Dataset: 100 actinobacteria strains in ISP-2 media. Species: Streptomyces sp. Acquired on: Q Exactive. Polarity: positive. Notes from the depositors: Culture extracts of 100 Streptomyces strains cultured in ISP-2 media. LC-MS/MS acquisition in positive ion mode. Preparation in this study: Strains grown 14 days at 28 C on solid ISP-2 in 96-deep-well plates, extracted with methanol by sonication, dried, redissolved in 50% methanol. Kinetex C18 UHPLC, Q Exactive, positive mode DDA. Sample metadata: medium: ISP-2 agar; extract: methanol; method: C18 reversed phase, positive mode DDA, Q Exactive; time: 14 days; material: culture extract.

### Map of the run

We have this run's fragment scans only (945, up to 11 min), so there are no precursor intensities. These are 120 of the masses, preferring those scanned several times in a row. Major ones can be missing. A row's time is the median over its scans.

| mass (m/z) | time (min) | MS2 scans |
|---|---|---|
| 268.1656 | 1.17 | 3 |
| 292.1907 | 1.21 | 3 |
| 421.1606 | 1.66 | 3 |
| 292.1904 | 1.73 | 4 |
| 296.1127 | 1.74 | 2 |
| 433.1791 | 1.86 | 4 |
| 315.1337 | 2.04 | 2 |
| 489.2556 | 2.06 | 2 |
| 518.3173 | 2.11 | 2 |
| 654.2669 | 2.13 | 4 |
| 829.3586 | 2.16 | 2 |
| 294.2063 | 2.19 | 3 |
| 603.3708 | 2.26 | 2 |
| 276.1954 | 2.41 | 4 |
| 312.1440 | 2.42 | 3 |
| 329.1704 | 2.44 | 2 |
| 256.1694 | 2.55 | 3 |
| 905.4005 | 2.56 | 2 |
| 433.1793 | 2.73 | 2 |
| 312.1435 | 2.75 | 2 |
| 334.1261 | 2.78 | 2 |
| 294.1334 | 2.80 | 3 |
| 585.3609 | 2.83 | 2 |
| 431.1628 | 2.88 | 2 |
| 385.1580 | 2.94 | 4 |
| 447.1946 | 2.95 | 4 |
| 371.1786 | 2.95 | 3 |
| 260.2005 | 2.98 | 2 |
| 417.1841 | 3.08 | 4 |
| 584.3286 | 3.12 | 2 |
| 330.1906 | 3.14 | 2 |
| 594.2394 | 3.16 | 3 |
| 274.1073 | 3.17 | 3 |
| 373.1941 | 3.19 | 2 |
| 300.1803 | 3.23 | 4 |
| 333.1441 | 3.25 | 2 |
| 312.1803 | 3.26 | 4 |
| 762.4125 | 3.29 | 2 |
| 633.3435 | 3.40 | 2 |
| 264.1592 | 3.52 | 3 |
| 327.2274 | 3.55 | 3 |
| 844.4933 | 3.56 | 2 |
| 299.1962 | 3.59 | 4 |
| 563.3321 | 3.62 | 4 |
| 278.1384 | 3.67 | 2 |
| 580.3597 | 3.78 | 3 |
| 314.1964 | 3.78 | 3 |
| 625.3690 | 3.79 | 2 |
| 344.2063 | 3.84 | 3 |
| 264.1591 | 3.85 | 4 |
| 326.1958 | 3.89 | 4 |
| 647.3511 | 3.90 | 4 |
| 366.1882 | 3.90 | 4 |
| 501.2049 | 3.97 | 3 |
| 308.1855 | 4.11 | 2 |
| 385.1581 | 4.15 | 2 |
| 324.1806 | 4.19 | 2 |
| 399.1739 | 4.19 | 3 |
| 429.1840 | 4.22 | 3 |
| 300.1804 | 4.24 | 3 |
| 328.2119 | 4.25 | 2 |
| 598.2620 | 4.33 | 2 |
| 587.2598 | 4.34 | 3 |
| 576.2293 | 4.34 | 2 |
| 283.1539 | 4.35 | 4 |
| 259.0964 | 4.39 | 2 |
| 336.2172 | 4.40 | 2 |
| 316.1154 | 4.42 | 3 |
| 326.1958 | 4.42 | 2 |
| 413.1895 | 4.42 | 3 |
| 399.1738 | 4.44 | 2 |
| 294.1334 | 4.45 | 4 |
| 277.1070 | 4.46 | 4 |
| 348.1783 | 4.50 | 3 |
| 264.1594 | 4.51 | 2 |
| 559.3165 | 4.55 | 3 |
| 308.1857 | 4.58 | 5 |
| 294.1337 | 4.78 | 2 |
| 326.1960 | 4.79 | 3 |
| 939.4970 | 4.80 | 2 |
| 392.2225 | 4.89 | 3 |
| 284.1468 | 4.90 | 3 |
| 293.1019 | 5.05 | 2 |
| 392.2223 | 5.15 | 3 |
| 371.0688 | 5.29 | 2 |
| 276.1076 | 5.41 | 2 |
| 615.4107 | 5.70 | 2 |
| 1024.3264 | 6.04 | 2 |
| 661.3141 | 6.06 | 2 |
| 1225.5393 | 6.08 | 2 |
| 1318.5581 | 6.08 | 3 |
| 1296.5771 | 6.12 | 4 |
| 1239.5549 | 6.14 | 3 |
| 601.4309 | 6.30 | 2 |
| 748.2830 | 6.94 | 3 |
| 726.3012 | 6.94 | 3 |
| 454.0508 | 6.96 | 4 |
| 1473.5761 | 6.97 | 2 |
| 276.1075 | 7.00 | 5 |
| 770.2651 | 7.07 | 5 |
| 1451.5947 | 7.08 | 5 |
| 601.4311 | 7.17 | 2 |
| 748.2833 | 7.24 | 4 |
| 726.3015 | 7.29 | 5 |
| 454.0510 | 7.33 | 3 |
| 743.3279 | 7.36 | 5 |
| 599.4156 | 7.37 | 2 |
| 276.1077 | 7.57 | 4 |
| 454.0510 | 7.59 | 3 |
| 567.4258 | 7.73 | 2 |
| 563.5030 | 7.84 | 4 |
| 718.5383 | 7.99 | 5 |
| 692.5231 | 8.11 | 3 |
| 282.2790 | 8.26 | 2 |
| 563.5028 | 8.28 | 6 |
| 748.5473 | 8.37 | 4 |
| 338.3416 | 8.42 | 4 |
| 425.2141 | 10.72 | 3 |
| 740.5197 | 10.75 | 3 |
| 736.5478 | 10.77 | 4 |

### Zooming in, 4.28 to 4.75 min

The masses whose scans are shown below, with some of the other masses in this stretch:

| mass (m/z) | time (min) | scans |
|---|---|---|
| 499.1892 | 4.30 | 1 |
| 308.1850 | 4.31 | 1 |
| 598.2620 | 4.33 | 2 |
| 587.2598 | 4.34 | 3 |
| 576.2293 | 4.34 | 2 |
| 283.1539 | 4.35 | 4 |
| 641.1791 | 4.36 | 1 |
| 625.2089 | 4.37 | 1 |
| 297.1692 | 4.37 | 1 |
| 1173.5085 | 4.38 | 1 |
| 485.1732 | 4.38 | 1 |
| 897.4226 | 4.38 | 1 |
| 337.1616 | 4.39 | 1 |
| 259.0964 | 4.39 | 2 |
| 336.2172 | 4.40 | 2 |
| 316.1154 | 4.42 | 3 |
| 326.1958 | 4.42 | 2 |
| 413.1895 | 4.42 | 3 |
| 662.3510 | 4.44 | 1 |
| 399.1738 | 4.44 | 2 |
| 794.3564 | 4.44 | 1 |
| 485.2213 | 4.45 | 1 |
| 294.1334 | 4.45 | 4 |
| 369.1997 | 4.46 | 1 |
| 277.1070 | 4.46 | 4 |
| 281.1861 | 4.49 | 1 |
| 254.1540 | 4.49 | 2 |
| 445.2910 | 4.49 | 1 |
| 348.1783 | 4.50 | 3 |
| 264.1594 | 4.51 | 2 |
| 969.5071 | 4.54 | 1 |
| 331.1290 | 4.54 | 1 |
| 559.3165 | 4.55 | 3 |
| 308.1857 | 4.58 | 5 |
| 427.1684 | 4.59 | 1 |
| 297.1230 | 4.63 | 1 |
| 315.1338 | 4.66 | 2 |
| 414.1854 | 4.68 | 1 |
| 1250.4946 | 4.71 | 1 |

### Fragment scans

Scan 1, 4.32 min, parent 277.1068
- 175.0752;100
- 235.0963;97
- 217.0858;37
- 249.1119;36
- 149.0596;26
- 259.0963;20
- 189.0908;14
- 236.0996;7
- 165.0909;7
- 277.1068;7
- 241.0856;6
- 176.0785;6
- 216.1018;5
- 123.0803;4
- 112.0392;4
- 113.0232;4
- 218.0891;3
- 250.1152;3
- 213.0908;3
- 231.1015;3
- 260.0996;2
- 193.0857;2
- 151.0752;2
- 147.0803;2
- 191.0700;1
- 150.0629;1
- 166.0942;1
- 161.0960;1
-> Ion formula C15H17O5+; adduct and structure open.
Peaks:
  m/z 277.1068 C15H17O5+ (precursor)
  m/z 259.0963 C15H15O4+ (H2O lost)
  m/z 249.1119 C14H17O4+ (CO lost)
  m/z 241.0856 C15H13O3+ (2 H2O lost)
  m/z 235.0963 C13H15O4+ (C2H2O lost)
  m/z 217.0858 C13H13O3+ (C2H4O2 lost)
  m/z 189.0908 C12H13O2+ (C3H4O3 lost)
  m/z 175.0752 C11H11O2+ (C4H6O3 lost)
  m/z 165.0909 C10H13O2+ (C5H4O3 lost)
  m/z 149.0596 C9H9O2+ (C6H8O3 lost)

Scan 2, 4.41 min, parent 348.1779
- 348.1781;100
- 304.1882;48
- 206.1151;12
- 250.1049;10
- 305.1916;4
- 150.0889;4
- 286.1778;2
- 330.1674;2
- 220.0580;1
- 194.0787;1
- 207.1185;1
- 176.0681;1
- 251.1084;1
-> C17H27NNaO5+; most likely C17H27NO5 as [M+Na]+. No structure assigned.
Peaks:
  m/z 348.1781 C17H27NNaO5+ (precursor)
  m/z 304.1882 C16H27NNaO3+ (CO2 lost)
  m/z 250.1049 C11H17NNaO4+ (C6H10O lost)
  m/z 206.1151 C10H17NNaO2+ (C7H10O3 lost)
  m/z 150.0889 C7H13NNaO+ (C10H14O4 lost)

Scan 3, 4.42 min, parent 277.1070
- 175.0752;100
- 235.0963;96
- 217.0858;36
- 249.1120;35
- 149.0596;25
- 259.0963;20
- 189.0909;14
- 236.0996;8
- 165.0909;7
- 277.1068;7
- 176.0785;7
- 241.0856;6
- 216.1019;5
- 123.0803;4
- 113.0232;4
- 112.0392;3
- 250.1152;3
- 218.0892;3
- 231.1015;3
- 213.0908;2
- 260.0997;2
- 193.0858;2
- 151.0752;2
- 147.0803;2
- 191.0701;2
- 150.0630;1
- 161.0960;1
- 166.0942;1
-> Ion formula C15H17O5+; adduct and structure open.
Peaks:
  m/z 277.1068 C15H17O5+ (precursor)
  m/z 259.0963 C15H15O4+ (H2O lost)
  m/z 249.1120 C14H17O4+ (CO lost)
  m/z 241.0856 C15H13O3+ (2 H2O lost)
  m/z 235.0963 C13H15O4+ (C2H2O lost)
  m/z 217.0858 C13H13O3+ (C2H4O2 lost)
  m/z 189.0909 C12H13O2+ (C3H4O3 lost)
  m/z 175.0752 C11H11O2+ (C4H6O3 lost)
  m/z 165.0909 C10H13O2+ (C5H4O3 lost)
  m/z 149.0596 C9H9O2+ (C6H8O3 lost)
  m/z 123.0803 C8H11O+ (C7H6O4 lost)

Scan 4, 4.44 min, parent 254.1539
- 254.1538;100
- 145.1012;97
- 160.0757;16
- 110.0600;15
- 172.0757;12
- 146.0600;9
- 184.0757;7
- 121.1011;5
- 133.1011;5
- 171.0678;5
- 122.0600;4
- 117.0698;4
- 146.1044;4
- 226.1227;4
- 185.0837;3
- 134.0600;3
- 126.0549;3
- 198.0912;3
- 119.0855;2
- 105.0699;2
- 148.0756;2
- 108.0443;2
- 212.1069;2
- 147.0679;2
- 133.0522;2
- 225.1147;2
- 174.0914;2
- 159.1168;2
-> Ion formula C17H20NO+; adduct and structure open.
Peaks:
  m/z 254.1538 C17H20NO+ (precursor)
  m/z 184.0757 C12H10NO+ (C5H10 lost)
  m/z 172.0757 C11H10NO+ (C6H10 lost)
  m/z 160.0757 C10H10NO+ (C7H10 lost)
  m/z 146.0600 C9H8NO+ (C8H12 lost)
  m/z 145.1012 C11H13+ (C6H7NO lost)
  m/z 133.1011 C10H13+ (C7H7NO lost)
  m/z 122.0600 C7H8NO+ (C10H12 lost)
  m/z 121.1011 C9H13+ (C8H7NO lost)
  m/z 117.0698 C9H9+ (C8H11NO lost)
  m/z 110.0600 C6H8NO+ (C11H12 lost)

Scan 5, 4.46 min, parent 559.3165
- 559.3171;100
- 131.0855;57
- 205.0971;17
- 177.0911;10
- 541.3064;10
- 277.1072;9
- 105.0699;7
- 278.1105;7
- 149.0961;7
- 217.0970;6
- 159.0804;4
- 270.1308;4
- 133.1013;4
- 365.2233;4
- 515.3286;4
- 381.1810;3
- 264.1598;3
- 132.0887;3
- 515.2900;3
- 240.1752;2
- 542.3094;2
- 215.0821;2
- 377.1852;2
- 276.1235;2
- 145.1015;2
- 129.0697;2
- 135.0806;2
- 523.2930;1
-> Tentative composition C34H43N2O5+.
Peaks:
  m/z 559.3171 C34H43N2O5+ (precursor)
  m/z 541.3064 C34H41N2O4+ (H2O lost)
  m/z 515.3286 C33H43N2O3+ (CO2 lost)
  m/z 515.2900 C32H39N2O4+ (C2H4O lost)
  m/z 381.1810 C22H25N2O4+ (C12H18O lost)
  m/z 365.2233 C23H29N2O2+ (C11H14O3 lost)
  m/z 278.1105 C22H14+•
  m/z 277.1072 C15H17O5+
  m/z 264.1598 C15H22NO3+
  m/z 217.0970 C12H13N2O2+
  m/z 205.0971 C11H13N2O2+
  m/z 177.0911 C11H13O2+
  m/z 159.0804 C11H11O+
  m/z 149.0961 C10H13O+
  m/z 133.1013 C10H13+
  m/z 131.0855 C10H11+
  m/z 105.0699 C8H9+

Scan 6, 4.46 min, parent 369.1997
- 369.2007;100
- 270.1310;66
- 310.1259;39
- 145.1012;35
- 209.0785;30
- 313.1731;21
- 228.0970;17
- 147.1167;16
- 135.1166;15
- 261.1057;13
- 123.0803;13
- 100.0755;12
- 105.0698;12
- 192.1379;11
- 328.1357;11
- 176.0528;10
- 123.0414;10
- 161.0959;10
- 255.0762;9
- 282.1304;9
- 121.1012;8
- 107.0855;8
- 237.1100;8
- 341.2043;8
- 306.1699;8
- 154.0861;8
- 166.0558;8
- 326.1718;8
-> Candidate ion formulas, none certain: C22H29N2OS+ 0.32. Mass differences fit CO to 341.2043, C3H9N to 310.1259. Low-mass fragments fit 147.1167 C11H15+, 145.1012 C11H13+, 135.1166 C10H15+, 121.1012 C9H13+, 107.0855 C8H11+, 105.0698 C8H9+.

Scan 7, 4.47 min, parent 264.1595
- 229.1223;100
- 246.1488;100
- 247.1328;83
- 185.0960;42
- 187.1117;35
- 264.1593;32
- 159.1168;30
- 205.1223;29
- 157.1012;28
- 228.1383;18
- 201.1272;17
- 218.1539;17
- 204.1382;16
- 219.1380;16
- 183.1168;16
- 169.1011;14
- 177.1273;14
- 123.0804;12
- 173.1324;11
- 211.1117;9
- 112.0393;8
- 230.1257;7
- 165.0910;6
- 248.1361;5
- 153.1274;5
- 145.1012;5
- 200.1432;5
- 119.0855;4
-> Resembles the [M+H]+ spectrum of Cycloheximide (CC1CC(C)C(=O)C(C(O)CC2CC(=O)NC(=O)C2)C1, m/z 282.1700); the precursor differs by -H2O. Ion formula C15H22NO3+. Most simply water lost: an anhydro form, or an in-source dehydration ion of the same compound, position undetermined. The formula is firmer than the structure.
Peaks:
  m/z 264.1593 C15H22NO3+ (precursor)
  m/z 247.1328 C15H19O3+ (NH3 lost)
  m/z 246.1488 C15H20NO2+ (H2O lost)
  m/z 229.1223 C15H17O2+ (H2O + NH3 lost)
  m/z 228.1383 C15H18NO+ (2 H2O lost)
  m/z 219.1380 C14H19O2+ (CH3NO lost)
  m/z 218.1539 C14H20NO+ (CH2O2 lost)
  m/z 211.1117 C15H15O+ (2 H2O + NH3 lost)
  m/z 205.1223 C13H17O2+ (C2H5NO lost)
  m/z 204.1382 C13H18NO+ (C2H4O2 lost)
  m/z 201.1272 C14H17O+ (CH5NO2 lost)
  m/z 200.1432 C14H18N+ (CH2O2 + H2O lost)
  m/z 187.1117 C13H15O+ (C2H7NO2 lost)
  m/z 185.0960 C13H13O+
  m/z 183.1168 C14H15+
  m/z 177.1273 C12H17O+ (C3H5NO2 lost)
  m/z 173.1324 C13H17+ (C2H5NO3 lost)
  m/z 169.1011 C13H13+
  m/z 159.1168 C12H15+ (C3H7NO3 lost)
  m/z 157.1012 C12H13+ (C3H9NO3 lost)
  m/z 145.1012 C11H13+ (C4H9NO3 lost)
  m/z 123.0804 C8H11O+ (C7H11NO2 lost)
  m/z 119.0855 C9H11+ (C6H11NO3 lost)

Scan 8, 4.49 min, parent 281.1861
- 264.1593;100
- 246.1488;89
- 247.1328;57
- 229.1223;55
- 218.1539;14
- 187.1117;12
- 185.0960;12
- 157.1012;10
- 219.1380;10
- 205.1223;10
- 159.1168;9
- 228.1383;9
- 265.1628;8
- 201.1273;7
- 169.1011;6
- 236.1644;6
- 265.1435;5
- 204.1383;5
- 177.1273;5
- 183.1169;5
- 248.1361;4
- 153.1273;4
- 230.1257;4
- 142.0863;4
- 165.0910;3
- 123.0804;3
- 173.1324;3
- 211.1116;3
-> C15H25N2O3+; most likely C15H21NO3 as [M+NH4]+. No structure assigned.
Ranked candidates for C15H21NO3 [M+NH4]+:
  CC1CC(=CCC2CC(=O)NC(=O)C2)C(=O)C(C)C1 0.16
  other 0.84
Peaks:
  m/z 264.1593 C15H22NO3+ (NH3 lost)
  m/z 246.1488 C15H20NO2+ (H2O + NH3 lost)
  m/z 236.1644 C14H22NO2+ (CH3NO lost)
  m/z 228.1383 C15H18NO+ (2 H2O + NH3 lost)
  m/z 219.1380 C14H19O2+ (CH6N2O lost)
  m/z 218.1539 C14H20NO+ (CH5NO2 lost)
  m/z 205.1223 C13H17O2+ (C2H8N2O lost)
  m/z 204.1383 C13H18NO+ (C2H7NO2 lost)
  m/z 201.1273 C14H17O+
  m/z 187.1117 C13H15O+
  m/z 185.0960 C13H13O+
  m/z 183.1169 C14H15+
  m/z 177.1273 C12H17O+ (C3H8N2O2 lost)
  m/z 169.1011 C13H13+
  m/z 159.1168 C12H15+ (C3H10N2O3 lost)
  m/z 157.1012 C12H13+

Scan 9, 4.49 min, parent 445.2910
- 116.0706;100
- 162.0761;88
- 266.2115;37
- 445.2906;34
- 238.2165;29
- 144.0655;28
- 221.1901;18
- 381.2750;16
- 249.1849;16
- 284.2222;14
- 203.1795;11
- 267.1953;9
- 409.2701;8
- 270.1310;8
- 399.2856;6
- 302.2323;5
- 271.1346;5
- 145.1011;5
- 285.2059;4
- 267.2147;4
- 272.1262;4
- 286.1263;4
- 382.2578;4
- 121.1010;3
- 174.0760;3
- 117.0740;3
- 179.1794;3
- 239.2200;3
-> Tentative composition C22H41N2O7+.
Peaks:
  m/z 445.2906 C22H41N2O7+ (precursor)
  m/z 409.2701 C22H37N2O5+ (2 H2O lost)
  m/z 399.2856 C21H39N2O5+ (CH2O2 lost)
  m/z 381.2750 C21H37N2O4+ (CH2O2 + H2O lost)
  m/z 302.2323 C16H32NO4+ (C6H9NO3 lost)
  m/z 285.2059 C16H29O4+ (C6H12N2O3 lost)
  m/z 284.2222 C16H30NO3+ (C6H11NO4 lost)
  m/z 267.1953 C16H27O3+ (C6H14N2O4 lost)
  m/z 266.2115 C16H28NO2+ (C6H13NO5 lost)
  m/z 249.1849 C16H25O2+ (C6H16N2O5 lost)
  m/z 238.2165 C15H28NO+
  m/z 221.1901 C15H25O+
  m/z 203.1795 C15H23+
  m/z 162.0761 C6H12NO4+
  m/z 145.1011 C11H13+
  m/z 144.0655 C6H10NO3+
  m/z 116.0706 C5H10NO2+

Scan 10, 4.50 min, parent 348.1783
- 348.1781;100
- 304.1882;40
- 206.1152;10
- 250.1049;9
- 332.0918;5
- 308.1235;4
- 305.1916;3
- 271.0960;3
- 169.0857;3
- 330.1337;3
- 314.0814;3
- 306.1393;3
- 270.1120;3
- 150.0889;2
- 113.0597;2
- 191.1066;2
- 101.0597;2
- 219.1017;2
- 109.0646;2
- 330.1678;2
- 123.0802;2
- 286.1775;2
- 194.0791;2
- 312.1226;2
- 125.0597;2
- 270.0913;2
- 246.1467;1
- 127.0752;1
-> C17H27NNaO5+; most likely C17H27NO5 as [M+Na]+. No structure assigned.
Peaks:
  m/z 348.1781 C17H27NNaO5+ (precursor)
  m/z 330.1678 C17H25NNaO4+ (H2O lost)
  m/z 304.1882 C16H27NNaO3+ (CO2 lost)
  m/z 286.1775 C16H25NNaO2+ (CH2O3 lost)
  m/z 250.1049 C11H17NNaO4+ (C6H10O lost)
  m/z 219.1017 C13H15O3+
  m/z 206.1152 C10H17NNaO2+ (C7H10O3 lost)
  m/z 194.0791 C8H13NNaO3+ (C9H14O2 lost)
  m/z 191.1066 C12H15O2+ (C5H12NNaO3 lost)
  m/z 169.0857 C9H13O3+ (C8H14NNaO2 lost)
  m/z 150.0889 C7H13NNaO+ (C10H14O4 lost)
  m/z 125.0597 C7H9O2+
  m/z 123.0802 C8H11O+
  m/z 113.0597 C6H9O2+
  m/z 109.0646 C7H9O+
  m/z 101.0597 C5H9O2+

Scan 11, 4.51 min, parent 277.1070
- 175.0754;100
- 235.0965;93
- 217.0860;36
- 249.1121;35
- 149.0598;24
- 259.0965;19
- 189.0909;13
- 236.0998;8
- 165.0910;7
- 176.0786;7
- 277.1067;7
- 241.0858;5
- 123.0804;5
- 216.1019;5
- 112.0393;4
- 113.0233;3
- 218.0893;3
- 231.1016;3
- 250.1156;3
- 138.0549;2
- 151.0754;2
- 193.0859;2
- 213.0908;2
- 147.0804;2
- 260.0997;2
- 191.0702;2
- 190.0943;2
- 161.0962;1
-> Ion formula C15H17O5+; adduct and structure open.
Peaks:
  m/z 277.1067 C15H17O5+ (precursor)
  m/z 259.0965 C15H15O4+ (H2O lost)
  m/z 249.1121 C14H17O4+ (CO lost)
  m/z 241.0858 C15H13O3+ (2 H2O lost)
  m/z 235.0965 C13H15O4+ (C2H2O lost)
  m/z 217.0860 C13H13O3+ (C2H4O2 lost)
  m/z 189.0909 C12H13O2+ (C3H4O3 lost)
  m/z 175.0754 C11H11O2+ (C4H6O3 lost)
  m/z 165.0910 C10H13O2+ (C5H4O3 lost)
  m/z 149.0598 C9H9O2+ (C6H8O3 lost)
  m/z 123.0804 C8H11O+ (C7H6O4 lost)

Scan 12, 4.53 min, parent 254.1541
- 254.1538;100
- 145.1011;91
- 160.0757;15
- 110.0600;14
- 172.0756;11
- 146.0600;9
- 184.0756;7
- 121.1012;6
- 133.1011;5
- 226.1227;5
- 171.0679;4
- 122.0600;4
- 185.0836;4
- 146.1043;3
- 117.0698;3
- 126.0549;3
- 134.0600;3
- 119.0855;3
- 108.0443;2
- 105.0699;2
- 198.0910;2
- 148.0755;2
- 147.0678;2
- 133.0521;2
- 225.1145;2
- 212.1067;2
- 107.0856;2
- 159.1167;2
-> Ion formula C17H20NO+; adduct and structure open.
Peaks:
  m/z 254.1538 C17H20NO+ (precursor)
  m/z 226.1227 C15H16NO+ (C2H4 lost)
  m/z 184.0756 C12H10NO+ (C5H10 lost)
  m/z 172.0756 C11H10NO+ (C6H10 lost)
  m/z 160.0757 C10H10NO+ (C7H10 lost)
  m/z 146.0600 C9H8NO+ (C8H12 lost)
  m/z 145.1011 C11H13+ (C6H7NO lost)
  m/z 133.1011 C10H13+ (C7H7NO lost)
  m/z 122.0600 C7H8NO+ (C10H12 lost)
  m/z 121.1012 C9H13+ (C8H7NO lost)
  m/z 110.0600 C6H8NO+ (C11H12 lost)

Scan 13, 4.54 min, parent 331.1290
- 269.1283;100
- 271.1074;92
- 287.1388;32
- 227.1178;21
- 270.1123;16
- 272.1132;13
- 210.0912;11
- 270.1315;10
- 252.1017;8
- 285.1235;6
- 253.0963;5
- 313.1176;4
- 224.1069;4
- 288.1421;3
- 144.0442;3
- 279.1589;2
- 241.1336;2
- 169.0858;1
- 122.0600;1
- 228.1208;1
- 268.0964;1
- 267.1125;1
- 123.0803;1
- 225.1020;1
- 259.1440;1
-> C17H19N2O5+; most likely C17H18N2O5 as [M+H]+. No structure assigned.
Peaks:
  m/z 313.1176 C17H17N2O4+ (H2O lost)
  m/z 287.1388 C16H19N2O3+ (CO2 lost)
  m/z 285.1235 C16H17N2O3+ (CH2O2 lost)
  m/z 271.1074 C15H15N2O3+ (C2H4O2 lost)
  m/z 270.1123 C16H16NO3+ (CH3NO2 lost)
  m/z 269.1283 C16H17N2O2+ (CH2O3 lost)
  m/z 253.0963 C15H13N2O2+ (C2H6O3 lost)
  m/z 252.1017 C16H14NO2+ (CH5NO3 lost)
  m/z 227.1178 C14H15N2O+ (C3H4O4 lost)
  m/z 210.0912 C14H12NO+ (C3H7NO4 lost)

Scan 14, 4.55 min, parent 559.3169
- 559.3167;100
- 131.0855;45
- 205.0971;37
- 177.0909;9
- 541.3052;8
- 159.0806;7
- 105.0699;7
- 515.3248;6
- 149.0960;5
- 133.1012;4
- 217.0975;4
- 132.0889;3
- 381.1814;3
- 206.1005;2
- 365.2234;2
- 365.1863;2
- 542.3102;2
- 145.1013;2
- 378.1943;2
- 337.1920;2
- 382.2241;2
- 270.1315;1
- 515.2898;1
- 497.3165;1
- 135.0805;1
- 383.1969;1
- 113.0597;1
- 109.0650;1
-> Tentative composition C34H43N2O5+.
Peaks:
  m/z 559.3167 C34H43N2O5+ (precursor)
  m/z 541.3052 C34H41N2O4+ (H2O lost)
  m/z 515.3248 C33H43N2O3+ (CO2 lost)
  m/z 381.1814 C22H25N2O4+ (C12H18O lost)
  m/z 365.2234 C23H29N2O2+ (C11H14O3 lost)
  m/z 365.1863 C22H25N2O3+ (C12H18O2 lost)
  m/z 217.0975 C12H13N2O2+
  m/z 205.0971 C11H13N2O2+
  m/z 177.0909 C11H13O2+
  m/z 159.0806 C11H11O+
  m/z 149.0960 C10H13O+
  m/z 145.1013 C11H13+
  m/z 133.1012 C10H13+
  m/z 131.0855 C10H11+
  m/z 105.0699 C8H9+

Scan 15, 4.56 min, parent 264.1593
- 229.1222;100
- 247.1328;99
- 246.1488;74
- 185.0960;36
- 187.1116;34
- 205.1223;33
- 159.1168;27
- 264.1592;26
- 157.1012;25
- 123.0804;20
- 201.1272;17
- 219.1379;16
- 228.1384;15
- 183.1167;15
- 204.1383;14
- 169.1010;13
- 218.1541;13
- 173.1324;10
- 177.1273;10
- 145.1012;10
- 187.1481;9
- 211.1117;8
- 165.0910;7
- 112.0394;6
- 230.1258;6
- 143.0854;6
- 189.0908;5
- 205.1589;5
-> Appears at about the same time as scan 8, and together they fit one molecule, C15H21NO3, as [M+NH4]+ there and [M+H]+ here. The ion is then C15H22NO3+.
Peaks:
  m/z 264.1592 C15H22NO3+ (precursor)
  m/z 247.1328 C15H19O3+ (NH3 lost)
  m/z 246.1488 C15H20NO2+ (H2O lost)
  m/z 229.1222 C15H17O2+ (H2O + NH3 lost)
  m/z 228.1384 C15H18NO+ (2 H2O lost)
  m/z 219.1379 C14H19O2+ (CH3NO lost)
  m/z 218.1541 C14H20NO+ (CH2O2 lost)
  m/z 211.1117 C15H15O+ (2 H2O + NH3 lost)
  m/z 205.1589 C14H21O+ (CHNO2 lost)
  m/z 205.1223 C13H17O2+ (C2H5NO lost)
  m/z 204.1383 C13H18NO+ (C2H4O2 lost)
  m/z 201.1272 C14H17O+ (CH5NO2 lost)
  m/z 189.0908 C12H13O2+ (C3H9NO lost)
  m/z 187.1481 C14H19+ (CH3NO3 lost)
  m/z 187.1116 C13H15O+ (C2H7NO2 lost)
  m/z 185.0960 C13H13O+
  m/z 183.1167 C14H15+
  m/z 177.1273 C12H17O+ (C3H5NO2 lost)
  m/z 173.1324 C13H17+ (C2H5NO3 lost)
  m/z 169.1010 C13H13+
  m/z 165.0910 C10H13O2+ (C5H9NO lost)
  m/z 159.1168 C12H15+ (C3H7NO3 lost)
  m/z 157.1012 C12H13+ (C3H9NO3 lost)
  m/z 145.1012 C11H13+ (C4H9NO3 lost)
  m/z 143.0854 C11H11+ (C4H11NO3 lost)
  m/z 123.0804 C8H11O+ (C7H11NO2 lost)
  m/z 112.0394 C5H6NO2+ (C10H16O lost)

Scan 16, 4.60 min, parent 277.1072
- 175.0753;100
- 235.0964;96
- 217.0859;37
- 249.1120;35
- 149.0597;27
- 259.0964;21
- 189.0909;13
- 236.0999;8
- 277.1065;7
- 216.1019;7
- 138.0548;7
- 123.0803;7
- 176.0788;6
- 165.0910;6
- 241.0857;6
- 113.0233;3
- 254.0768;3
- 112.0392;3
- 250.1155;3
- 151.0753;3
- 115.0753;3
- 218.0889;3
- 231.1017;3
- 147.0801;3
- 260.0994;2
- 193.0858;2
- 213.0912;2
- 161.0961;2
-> Ion formula C15H17O5+; adduct and structure open.
Peaks:
  m/z 277.1065 C15H17O5+ (precursor)
  m/z 259.0964 C15H15O4+ (H2O lost)
  m/z 249.1120 C14H17O4+ (CO lost)
  m/z 241.0857 C15H13O3+ (2 H2O lost)
  m/z 235.0964 C13H15O4+ (C2H2O lost)
  m/z 217.0859 C13H13O3+ (C2H4O2 lost)
  m/z 189.0909 C12H13O2+ (C3H4O3 lost)
  m/z 175.0753 C11H11O2+ (C4H6O3 lost)
  m/z 165.0910 C10H13O2+ (C5H4O3 lost)
  m/z 149.0597 C9H9O2+ (C6H8O3 lost)
  m/z 123.0803 C8H11O+ (C7H6O4 lost)

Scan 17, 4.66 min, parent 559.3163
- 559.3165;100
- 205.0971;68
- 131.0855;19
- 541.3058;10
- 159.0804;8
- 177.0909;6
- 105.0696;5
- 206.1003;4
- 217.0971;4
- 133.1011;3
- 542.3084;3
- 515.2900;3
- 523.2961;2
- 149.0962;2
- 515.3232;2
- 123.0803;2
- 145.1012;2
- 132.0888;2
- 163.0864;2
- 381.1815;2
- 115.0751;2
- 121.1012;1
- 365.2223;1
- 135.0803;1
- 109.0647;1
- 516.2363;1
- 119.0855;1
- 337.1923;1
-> Tentative composition C34H43N2O5+.
Peaks:
  m/z 559.3165 C34H43N2O5+ (precursor)
  m/z 541.3058 C34H41N2O4+ (H2O lost)
  m/z 515.2900 C32H39N2O4+ (C2H4O lost)
  m/z 217.0971 C12H13N2O2+
  m/z 205.0971 C11H13N2O2+
  m/z 177.0909 C11H13O2+
  m/z 159.0804 C11H11O+
  m/z 133.1011 C10H13+
  m/z 131.0855 C10H11+
  m/z 105.0696 C8H9+

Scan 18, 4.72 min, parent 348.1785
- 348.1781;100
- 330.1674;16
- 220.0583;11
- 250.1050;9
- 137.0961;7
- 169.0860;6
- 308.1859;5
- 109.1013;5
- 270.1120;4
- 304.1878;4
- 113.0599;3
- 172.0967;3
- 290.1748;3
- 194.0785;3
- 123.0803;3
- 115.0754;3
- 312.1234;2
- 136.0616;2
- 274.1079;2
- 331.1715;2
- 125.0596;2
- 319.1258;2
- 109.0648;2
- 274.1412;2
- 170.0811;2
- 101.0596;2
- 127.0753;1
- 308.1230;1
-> Tentative composition C17H27NNaO5+.
Peaks:
  m/z 348.1781 C17H27NNaO5+ (precursor)
  m/z 330.1674 C17H25NNaO4+ (H2O lost)
  m/z 308.1859 C17H26NO4+ (HNaO lost)
  m/z 304.1878 C16H27NNaO3+ (CO2 lost)
  m/z 290.1748 C17H24NO3+
  m/z 274.1412 C14H21NNaO3+ (C3H6O2 lost)
  m/z 250.1050 C11H17NNaO4+ (C6H10O lost)
  m/z 220.0583 C9H11NNaO4+ (C8H16O lost)
  m/z 194.0785 C8H13NNaO3+ (C9H14O2 lost)
  m/z 172.0967 C8H14NO3+ (C9H13NaO2 lost)
  m/z 170.0811 C8H12NO3+ (C9H15NaO2 lost)
  m/z 169.0860 C9H13O3+ (C8H14NNaO2 lost)
  m/z 137.0961 C9H13O+
  m/z 127.0753 C7H11O2+
  m/z 125.0596 C7H9O2+
  m/z 123.0803 C8H11O+
  m/z 115.0754 C6H11O2+
  m/z 113.0599 C6H9O2+
  m/z 109.1013 C8H13+
  m/z 109.0648 C7H9O+
  m/z 101.0596 C5H9O2+

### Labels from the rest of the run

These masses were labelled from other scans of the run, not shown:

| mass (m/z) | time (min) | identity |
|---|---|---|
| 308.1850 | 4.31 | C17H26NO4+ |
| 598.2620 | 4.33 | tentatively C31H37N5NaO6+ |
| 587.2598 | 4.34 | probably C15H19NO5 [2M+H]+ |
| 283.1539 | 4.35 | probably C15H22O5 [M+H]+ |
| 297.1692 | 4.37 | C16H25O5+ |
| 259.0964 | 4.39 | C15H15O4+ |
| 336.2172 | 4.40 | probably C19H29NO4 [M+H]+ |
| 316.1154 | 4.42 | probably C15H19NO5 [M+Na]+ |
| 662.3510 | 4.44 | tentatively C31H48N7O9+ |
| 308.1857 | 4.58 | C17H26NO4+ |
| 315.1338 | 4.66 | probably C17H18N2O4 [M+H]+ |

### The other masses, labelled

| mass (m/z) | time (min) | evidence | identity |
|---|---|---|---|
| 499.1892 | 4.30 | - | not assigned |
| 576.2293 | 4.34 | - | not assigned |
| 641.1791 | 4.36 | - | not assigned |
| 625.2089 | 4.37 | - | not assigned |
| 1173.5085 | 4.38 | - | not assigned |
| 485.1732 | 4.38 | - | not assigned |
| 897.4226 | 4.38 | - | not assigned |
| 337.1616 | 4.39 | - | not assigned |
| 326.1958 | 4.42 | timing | probably [M+H]+ of the molecule that gives 348.1783 (C17H27NO5) |
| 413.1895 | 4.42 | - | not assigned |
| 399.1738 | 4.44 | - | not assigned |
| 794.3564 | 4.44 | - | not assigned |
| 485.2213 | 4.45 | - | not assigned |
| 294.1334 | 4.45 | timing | probably [M+H]+ of the molecule that gives 316.1154 (C15H19NO5) |
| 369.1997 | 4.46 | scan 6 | not assigned |
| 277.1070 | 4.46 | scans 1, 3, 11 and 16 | C15H17O5+ |
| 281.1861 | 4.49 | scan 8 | probably C15H21NO3 [M+NH4]+ |
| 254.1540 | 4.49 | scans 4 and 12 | C17H20NO+ |
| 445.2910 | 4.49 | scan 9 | tentatively C22H41N2O7+ |
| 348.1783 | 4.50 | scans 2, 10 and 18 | probably C17H27NO5 [M+Na]+ |
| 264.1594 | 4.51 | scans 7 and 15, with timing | probably [M+H]+ of the molecule that gives 281.1861 (C15H21NO3) |
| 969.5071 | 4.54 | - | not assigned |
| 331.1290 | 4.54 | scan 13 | probably C17H18N2O5 [M+H]+ |
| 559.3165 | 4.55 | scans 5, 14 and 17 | tentatively C34H43N2O5+ |
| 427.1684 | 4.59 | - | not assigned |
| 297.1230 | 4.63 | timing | probably [M+H-H2O]+ of the molecule that gives 315.1338 (C17H18N2O4) |
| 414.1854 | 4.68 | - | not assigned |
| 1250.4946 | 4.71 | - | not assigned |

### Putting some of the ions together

- At 4.42 min, 2 masses probably come from one molecule, C15H19NO5: 316.1154 [M+Na]+ and 294.1334 [M+H]+.
- At 4.49 min, 2 masses probably come from one molecule, C15H21NO3: 281.1861 [M+NH4]+ and 264.1594 [M+H]+.
- At 4.50 min, 2 masses probably come from one molecule, C17H27NO5: 348.1783 [M+Na]+ and 326.1958 [M+H]+.
- At 4.66 min, 2 masses probably come from one molecule, C17H18N2O4: 315.1338 [M+H]+ and 297.1230 [M+H-H2O]+.